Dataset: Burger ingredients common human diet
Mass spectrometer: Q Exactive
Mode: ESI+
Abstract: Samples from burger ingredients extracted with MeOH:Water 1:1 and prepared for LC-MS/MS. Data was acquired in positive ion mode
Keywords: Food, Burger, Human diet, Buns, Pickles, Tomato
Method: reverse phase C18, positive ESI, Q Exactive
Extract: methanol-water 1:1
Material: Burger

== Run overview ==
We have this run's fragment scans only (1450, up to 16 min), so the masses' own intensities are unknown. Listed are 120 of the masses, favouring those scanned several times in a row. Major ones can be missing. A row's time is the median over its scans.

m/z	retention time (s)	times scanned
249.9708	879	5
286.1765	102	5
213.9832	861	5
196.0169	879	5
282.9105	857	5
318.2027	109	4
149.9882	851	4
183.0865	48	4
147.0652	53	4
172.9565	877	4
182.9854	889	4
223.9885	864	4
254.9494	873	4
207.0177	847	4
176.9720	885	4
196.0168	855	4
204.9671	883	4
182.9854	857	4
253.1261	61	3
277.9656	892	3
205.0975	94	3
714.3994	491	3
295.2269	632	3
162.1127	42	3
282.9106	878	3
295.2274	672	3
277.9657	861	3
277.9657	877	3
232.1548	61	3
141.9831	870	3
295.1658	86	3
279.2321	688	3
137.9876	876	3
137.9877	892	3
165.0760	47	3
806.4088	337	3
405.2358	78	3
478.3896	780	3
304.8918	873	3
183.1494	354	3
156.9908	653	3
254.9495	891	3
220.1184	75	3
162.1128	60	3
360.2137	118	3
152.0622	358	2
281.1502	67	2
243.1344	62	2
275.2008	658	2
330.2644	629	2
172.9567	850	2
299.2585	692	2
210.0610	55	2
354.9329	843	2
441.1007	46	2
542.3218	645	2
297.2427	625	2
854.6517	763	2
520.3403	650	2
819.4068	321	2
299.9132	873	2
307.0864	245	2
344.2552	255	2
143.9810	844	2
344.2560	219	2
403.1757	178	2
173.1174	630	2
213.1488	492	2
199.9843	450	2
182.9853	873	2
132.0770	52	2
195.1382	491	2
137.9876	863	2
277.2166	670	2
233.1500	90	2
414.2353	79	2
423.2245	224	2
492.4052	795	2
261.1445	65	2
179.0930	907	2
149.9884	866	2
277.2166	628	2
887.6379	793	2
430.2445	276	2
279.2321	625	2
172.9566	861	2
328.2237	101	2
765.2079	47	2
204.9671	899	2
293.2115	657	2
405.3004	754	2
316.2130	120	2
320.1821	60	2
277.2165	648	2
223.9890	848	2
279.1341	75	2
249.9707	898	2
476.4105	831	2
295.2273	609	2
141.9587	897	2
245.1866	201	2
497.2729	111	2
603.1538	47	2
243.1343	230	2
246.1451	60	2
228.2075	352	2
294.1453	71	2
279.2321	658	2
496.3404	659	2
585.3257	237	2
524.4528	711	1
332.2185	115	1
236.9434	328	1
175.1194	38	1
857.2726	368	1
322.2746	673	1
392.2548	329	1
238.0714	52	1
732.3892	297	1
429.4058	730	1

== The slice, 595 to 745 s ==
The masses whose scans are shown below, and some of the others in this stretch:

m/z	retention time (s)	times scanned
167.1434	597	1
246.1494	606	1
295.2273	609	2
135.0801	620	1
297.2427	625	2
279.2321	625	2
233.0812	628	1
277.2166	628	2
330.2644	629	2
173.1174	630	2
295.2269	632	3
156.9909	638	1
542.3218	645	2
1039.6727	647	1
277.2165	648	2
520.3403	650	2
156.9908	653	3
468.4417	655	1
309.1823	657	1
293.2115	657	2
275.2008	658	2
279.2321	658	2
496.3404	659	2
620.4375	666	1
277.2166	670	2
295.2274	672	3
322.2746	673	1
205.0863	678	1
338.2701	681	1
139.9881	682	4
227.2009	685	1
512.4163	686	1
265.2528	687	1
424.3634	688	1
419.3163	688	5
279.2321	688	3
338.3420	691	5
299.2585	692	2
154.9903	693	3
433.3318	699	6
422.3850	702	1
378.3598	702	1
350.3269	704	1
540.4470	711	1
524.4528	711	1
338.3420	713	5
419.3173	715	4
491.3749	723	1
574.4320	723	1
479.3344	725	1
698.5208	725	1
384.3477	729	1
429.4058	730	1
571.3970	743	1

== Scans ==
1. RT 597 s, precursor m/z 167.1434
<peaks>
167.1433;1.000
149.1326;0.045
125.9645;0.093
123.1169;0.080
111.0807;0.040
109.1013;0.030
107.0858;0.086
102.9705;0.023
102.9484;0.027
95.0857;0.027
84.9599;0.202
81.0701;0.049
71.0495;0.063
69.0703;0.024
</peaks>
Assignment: The ion is C11H19O+.
Peak assignments:
69.0703: C5H9+
71.0495: C4H7O+
81.0701: C6H9+
95.0857: C7H11+
107.0858: C8H11+
109.1013: C8H13+
111.0807: C7H11O+
123.1169: C9H15+
149.1326: C11H17+
167.1433: C11H19O+ (precursor)
Candidates for C11H18O [M+H]+, with the chance of each:
Nopol, CC1(C)C2CC=C(CCO)C1C2 (0.12)
2,6,6-Trimethyl-1-cyclohexene-1-acetaldehyde, CC1=C(CC=O)C(C)(C)CCC1 (0.09)
3-methyl-6-prop-1-en-2-ylcycloheptan-1-one, C=C(C)C1CCC(C)CC(=O)C1 (0.08)
none of these (0.71)

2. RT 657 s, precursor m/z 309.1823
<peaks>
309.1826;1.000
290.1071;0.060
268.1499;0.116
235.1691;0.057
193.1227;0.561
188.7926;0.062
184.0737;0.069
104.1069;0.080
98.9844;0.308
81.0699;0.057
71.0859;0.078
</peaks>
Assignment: By mass alone: 104.1069 C5H14NO+, 81.0699 C6H9+, 71.0859 C5H11+.

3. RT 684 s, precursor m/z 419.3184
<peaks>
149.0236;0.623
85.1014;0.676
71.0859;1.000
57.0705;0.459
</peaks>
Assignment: By mass alone: 85.1014 C6H13+, 71.0859 C5H11+, 57.0705 C4H9+. Formula candidates: C23H47O4S+ 0.09.

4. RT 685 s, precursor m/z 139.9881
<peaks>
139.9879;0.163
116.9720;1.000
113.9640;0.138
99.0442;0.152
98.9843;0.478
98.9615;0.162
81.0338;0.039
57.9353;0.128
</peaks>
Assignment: Reads as inorganic or metal-containing ion.

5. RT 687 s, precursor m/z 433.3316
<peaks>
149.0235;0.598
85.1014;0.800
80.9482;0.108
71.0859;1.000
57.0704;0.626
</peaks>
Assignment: C27H45O4+; most likely C27H44O4 as [M+H]+. No structure assigned.
Peak assignments:
57.0704: C4H9+
71.0859: C5H11+
85.1014: C6H13+
149.0235: C8H5O3+
Candidates for C27H44O4 [M+H]+, with the chance of each:
CC(C)CCCCCCCOC(=O)c1ccccc1C(=O)OCCCCCCC(C)C (0.14)
2-O-decyl 1-O-nonyl benzene-1,2-dicarboxylate, CCCCCCCCCCOC(=O)c1ccccc1C(=O)OCCCCCCCCC (0.09)
none of these (0.77)

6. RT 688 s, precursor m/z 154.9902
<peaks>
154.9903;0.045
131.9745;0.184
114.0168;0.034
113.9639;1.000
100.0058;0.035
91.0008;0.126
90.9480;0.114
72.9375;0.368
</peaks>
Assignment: Probably not a sample metabolite as such: iron adduct ion, FeC4H7N2O+.

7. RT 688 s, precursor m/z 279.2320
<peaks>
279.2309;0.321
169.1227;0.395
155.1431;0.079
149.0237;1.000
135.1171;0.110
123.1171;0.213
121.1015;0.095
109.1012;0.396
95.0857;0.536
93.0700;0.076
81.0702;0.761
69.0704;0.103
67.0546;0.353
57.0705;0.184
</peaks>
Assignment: The ion is C18H31O2+. Class: Fatty Acyls.
Peak assignments:
57.0705: C4H9+
67.0546: C5H7+
69.0704: C5H9+
81.0702: C6H9+
93.0700: C7H9+
95.0857: C7H11+
109.1012: C8H13+
121.1015: C9H13+
123.1171: C9H15+
135.1171: C10H15+
155.1431: C10H19O+
169.1227: C10H17O2+
279.2309: C18H31O2+ (precursor)

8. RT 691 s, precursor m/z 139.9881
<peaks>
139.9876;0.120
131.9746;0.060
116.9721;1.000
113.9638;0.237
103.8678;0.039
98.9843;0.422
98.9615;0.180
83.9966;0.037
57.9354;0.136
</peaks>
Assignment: Reads as inorganic or metal-containing ion.

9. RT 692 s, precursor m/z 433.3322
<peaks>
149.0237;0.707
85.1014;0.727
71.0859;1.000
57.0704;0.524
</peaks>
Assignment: C27H45O4+; most likely C27H44O4 as [M+H]+. No structure assigned. Class: Benzene and substituted derivatives.
Peak assignments:
57.0704: C4H9+
71.0859: C5H11+
85.1014: C6H13+
149.0237: C8H5O3+
Candidates for C27H44O4 [M+H]+, with the chance of each:
CC(C)CCCCCCCOC(=O)c1ccccc1C(=O)OCCCCCCC(C)C (0.14)
2-O-decyl 1-O-nonyl benzene-1,2-dicarboxylate, CCCCCCCCCCOC(=O)c1ccccc1C(=O)OCCCCCCCCC (0.09)
none of these (0.77)

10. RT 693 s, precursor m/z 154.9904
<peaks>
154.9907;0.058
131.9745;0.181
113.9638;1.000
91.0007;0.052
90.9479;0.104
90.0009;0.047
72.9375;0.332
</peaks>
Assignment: Reads as inorganic or metal-containing ion.

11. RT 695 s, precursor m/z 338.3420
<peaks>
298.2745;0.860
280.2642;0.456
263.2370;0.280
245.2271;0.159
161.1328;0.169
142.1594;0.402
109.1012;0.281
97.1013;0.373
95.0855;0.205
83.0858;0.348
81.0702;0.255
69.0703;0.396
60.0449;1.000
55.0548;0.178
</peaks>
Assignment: C22H44NO+; most likely C22H43NO as [M+H]+. No structure assigned.
Peak assignments:
55.0548: C4H7+
60.0449: C2H6NO+
69.0703: C5H9+
81.0702: C6H9+
83.0858: C6H11+
95.0855: C7H11+
97.1013: C7H13+
109.1012: C8H13+
142.1594: C9H20N+
161.1328: C12H17+
280.2642: C18H34NO+

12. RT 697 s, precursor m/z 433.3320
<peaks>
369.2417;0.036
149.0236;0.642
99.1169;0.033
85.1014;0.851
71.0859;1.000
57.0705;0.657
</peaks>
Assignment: C27H45O4+; most likely C27H44O4 as [M+H]+. No structure assigned.
Peak assignments:
57.0705: C4H9+
71.0859: C5H11+
85.1014: C6H13+
149.0236: C8H5O3+
Candidates for C27H44O4 [M+H]+, with the chance of each:
CC(C)CCCCCCCOC(=O)c1ccccc1C(=O)OCCCCCCC(C)C (0.14)
2-O-decyl 1-O-nonyl benzene-1,2-dicarboxylate, CCCCCCCCCCOC(=O)c1ccccc1C(=O)OCCCCCCCCC (0.09)
none of these (0.77)

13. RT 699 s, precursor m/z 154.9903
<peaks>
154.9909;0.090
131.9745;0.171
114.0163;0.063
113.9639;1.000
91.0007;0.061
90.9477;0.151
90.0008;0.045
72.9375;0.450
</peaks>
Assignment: Reads as inorganic or metal-containing ion.

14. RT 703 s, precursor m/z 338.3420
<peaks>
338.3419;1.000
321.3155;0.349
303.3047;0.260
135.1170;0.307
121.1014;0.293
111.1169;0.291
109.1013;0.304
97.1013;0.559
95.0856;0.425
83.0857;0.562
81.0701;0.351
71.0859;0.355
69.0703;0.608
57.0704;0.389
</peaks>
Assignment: C22H44NO+; most likely C22H43NO as [M+H]+. No structure assigned. Class: Fatty Acyls.
Peak assignments:
57.0704: C4H9+
69.0703: C5H9+
71.0859: C5H11+
81.0701: C6H9+
83.0857: C6H11+
95.0856: C7H11+
97.1013: C7H13+
109.1013: C8H13+
111.1169: C8H15+
121.1014: C9H13+
135.1170: C10H15+
303.3047: C22H39+
321.3155: C22H41O+
338.3419: C22H44NO+ (precursor)

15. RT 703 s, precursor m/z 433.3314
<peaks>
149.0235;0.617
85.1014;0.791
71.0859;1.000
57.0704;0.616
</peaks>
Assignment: C27H45O4+; most likely C27H44O4 as [M+H]+. No structure assigned. Class: Benzene and substituted derivatives.
Peak assignments:
57.0704: C4H9+
71.0859: C5H11+
85.1014: C6H13+
149.0235: C8H5O3+
Candidates for C27H44O4 [M+H]+, with the chance of each:
CC(C)CCCCCCCOC(=O)c1ccccc1C(=O)OCCCCCCC(C)C (0.14)
2-O-decyl 1-O-nonyl benzene-1,2-dicarboxylate, CCCCCCCCCCOC(=O)c1ccccc1C(=O)OCCCCCCCCC (0.09)
none of these (0.77)

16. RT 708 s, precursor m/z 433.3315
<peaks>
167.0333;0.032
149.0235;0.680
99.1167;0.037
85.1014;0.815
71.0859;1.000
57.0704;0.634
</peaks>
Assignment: C27H45O4+; most likely C27H44O4 as [M+H]+. No structure assigned.
Peak assignments:
57.0704: C4H9+
71.0859: C5H11+
85.1014: C6H13+
149.0235: C8H5O3+
Candidates for C27H44O4 [M+H]+, with the chance of each:
CC(C)CCCCCCCOC(=O)c1ccccc1C(=O)OCCCCCCC(C)C (0.14)
2-O-decyl 1-O-nonyl benzene-1,2-dicarboxylate, CCCCCCCCCCOC(=O)c1ccccc1C(=O)OCCCCCCCCC (0.09)
none of these (0.77)

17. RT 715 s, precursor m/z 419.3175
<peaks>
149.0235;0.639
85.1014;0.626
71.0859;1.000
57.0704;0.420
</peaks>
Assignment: By mass alone: 85.1014 C6H13+, 71.0859 C5H11+, 57.0704 C4H9+. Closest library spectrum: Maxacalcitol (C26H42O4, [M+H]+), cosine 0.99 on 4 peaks; too weak to name it. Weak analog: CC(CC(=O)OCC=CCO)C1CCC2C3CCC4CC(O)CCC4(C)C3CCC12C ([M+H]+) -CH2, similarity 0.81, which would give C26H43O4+.

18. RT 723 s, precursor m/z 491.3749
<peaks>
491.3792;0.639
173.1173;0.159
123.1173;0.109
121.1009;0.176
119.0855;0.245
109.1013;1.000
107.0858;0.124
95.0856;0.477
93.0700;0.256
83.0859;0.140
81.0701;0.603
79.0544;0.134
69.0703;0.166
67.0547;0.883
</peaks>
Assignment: Formula candidates: C30H51O5+ 0.86; C31H47N4O+ 0.14. Assuming C30H51O5+: fragment formulas: 173.1173 C9H17O3+, 123.1173 C9H15+, 121.1009 C9H13+, 119.0855 C9H11+, 109.1013 C8H13+, 107.0858 C8H11+, 95.0856 C7H11+, 93.0700 C7H9+, 83.0859 C6H11+, 81.0701 C6H9+, 79.0544 C6H7+, 69.0703 C5H9+, 67.0547 C5H7+. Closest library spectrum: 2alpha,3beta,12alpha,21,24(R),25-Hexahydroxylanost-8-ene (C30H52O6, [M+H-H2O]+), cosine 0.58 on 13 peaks; too weak to name it.

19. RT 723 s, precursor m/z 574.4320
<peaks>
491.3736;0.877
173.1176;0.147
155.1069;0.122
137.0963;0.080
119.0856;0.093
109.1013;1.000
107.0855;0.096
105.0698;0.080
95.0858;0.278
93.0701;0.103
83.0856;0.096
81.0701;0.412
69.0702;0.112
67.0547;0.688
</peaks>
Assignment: Best ion formula, uncertain: C31H60NO8+.
Peak assignments:
67.0547: C5H7+
69.0702: C5H9+
81.0701: C6H9+
83.0856: C6H11+
93.0701: C7H9+
95.0858: C7H11+
105.0698: C8H9+
107.0855: C8H11+
109.1013: C8H13+
119.0856: C9H11+
137.0963: C9H13O+
155.1069: C9H15O2+
173.1176: C9H17O3+
491.3736: C30H51O5+

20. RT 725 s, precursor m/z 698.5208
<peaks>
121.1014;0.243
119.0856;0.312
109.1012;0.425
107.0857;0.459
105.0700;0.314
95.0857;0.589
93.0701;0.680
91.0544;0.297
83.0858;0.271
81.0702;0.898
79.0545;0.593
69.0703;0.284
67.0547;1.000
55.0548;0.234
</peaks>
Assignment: Formula candidates: C39H72NO9+ 0.84. If right, neutral C39H71NO9, [M+H]+. Assuming C39H72NO9+: fragment formulas: 121.1014 C9H13+, 119.0856 C9H11+, 109.1012 C8H13+, 107.0857 C8H11+, 105.0700 C8H9+, 95.0857 C7H11+, 93.0701 C7H9+, 91.0544 C7H7+, 83.0858 C6H11+, 81.0702 C6H9+, 79.0545 C6H7+, 69.0703 C5H9+, 67.0547 C5H7+, 55.0548 C4H7+.

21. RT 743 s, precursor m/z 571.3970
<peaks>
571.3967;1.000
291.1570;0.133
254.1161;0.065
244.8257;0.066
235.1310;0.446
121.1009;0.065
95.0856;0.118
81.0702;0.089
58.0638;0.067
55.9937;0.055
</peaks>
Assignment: Best ion formula, uncertain: C33H56NaO6+. This scan alone may not settle the call.
Peak assignments:
81.0702: C6H9+
95.0856: C7H11+
121.1009: C9H13+
235.1310: C12H20NaO3+
254.1161: C13H18O5+•
291.1570: C15H24NaO4+
571.3967: C33H56NaO6+ (precursor)

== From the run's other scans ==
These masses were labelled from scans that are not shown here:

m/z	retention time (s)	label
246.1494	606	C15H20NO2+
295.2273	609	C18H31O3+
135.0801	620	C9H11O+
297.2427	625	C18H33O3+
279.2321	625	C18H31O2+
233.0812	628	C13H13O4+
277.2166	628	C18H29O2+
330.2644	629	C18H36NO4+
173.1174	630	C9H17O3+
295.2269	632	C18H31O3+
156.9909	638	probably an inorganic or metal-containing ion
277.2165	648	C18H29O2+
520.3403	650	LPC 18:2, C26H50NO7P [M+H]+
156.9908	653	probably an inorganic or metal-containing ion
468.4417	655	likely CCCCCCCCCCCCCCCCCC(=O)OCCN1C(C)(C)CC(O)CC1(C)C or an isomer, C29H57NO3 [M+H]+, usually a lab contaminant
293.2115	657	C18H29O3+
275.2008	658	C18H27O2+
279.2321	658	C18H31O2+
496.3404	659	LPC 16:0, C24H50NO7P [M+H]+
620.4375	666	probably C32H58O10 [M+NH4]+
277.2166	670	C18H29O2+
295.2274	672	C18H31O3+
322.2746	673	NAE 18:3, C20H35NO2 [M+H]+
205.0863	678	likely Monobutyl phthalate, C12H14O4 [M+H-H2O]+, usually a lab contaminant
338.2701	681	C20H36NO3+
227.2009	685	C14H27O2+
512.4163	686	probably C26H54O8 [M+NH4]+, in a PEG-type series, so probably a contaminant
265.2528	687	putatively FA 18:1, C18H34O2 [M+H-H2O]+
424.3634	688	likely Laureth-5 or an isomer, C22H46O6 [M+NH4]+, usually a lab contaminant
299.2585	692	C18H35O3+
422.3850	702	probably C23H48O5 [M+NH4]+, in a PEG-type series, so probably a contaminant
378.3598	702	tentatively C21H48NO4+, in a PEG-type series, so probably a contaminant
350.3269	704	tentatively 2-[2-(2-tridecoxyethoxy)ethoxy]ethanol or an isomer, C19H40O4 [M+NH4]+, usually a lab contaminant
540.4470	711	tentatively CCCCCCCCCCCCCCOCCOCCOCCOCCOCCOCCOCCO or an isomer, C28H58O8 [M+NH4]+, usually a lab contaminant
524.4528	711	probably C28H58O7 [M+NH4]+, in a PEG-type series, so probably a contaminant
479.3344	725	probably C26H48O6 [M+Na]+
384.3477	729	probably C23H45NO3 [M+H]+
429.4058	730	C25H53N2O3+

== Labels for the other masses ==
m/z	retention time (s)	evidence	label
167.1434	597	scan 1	C11H19O+
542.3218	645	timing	probably [M+Na]+ of the molecule that gives 520.3403 (LPC 18:2)
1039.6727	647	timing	probably [2M+H]+ of the molecule that gives 520.3403 (LPC 18:2)
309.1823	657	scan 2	unknown
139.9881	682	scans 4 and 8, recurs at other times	probably an inorganic or metal-containing ion (perhaps background, or a peak's tail)
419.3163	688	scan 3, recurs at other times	unknown (perhaps background, or a peak's tail)
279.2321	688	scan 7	C18H31O2+
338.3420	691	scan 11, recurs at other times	probably C22H43NO [M+H]+ (perhaps background, or a peak's tail)
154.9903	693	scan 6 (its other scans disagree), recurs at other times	probably an iron adduct ion (perhaps background, or a peak's tail)
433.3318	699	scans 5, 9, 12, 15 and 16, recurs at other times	probably C27H44O4 [M+H]+ (perhaps background, or a peak's tail)
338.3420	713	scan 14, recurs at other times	probably C22H43NO [M+H]+ (perhaps background, or a peak's tail)
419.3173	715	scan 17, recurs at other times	unknown (perhaps background, or a peak's tail)
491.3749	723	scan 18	unknown
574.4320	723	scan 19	tentatively C31H60NO8+
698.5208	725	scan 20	unknown
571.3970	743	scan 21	tentatively C33H56NaO6+

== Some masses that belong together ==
- At 650 s, 3 masses probably come from one molecule, LPC 18:2 (C26H50NO7P): 520.3403 [M+H]+, 542.3218 [M+Na]+ and 1039.6727 [2M+H]+.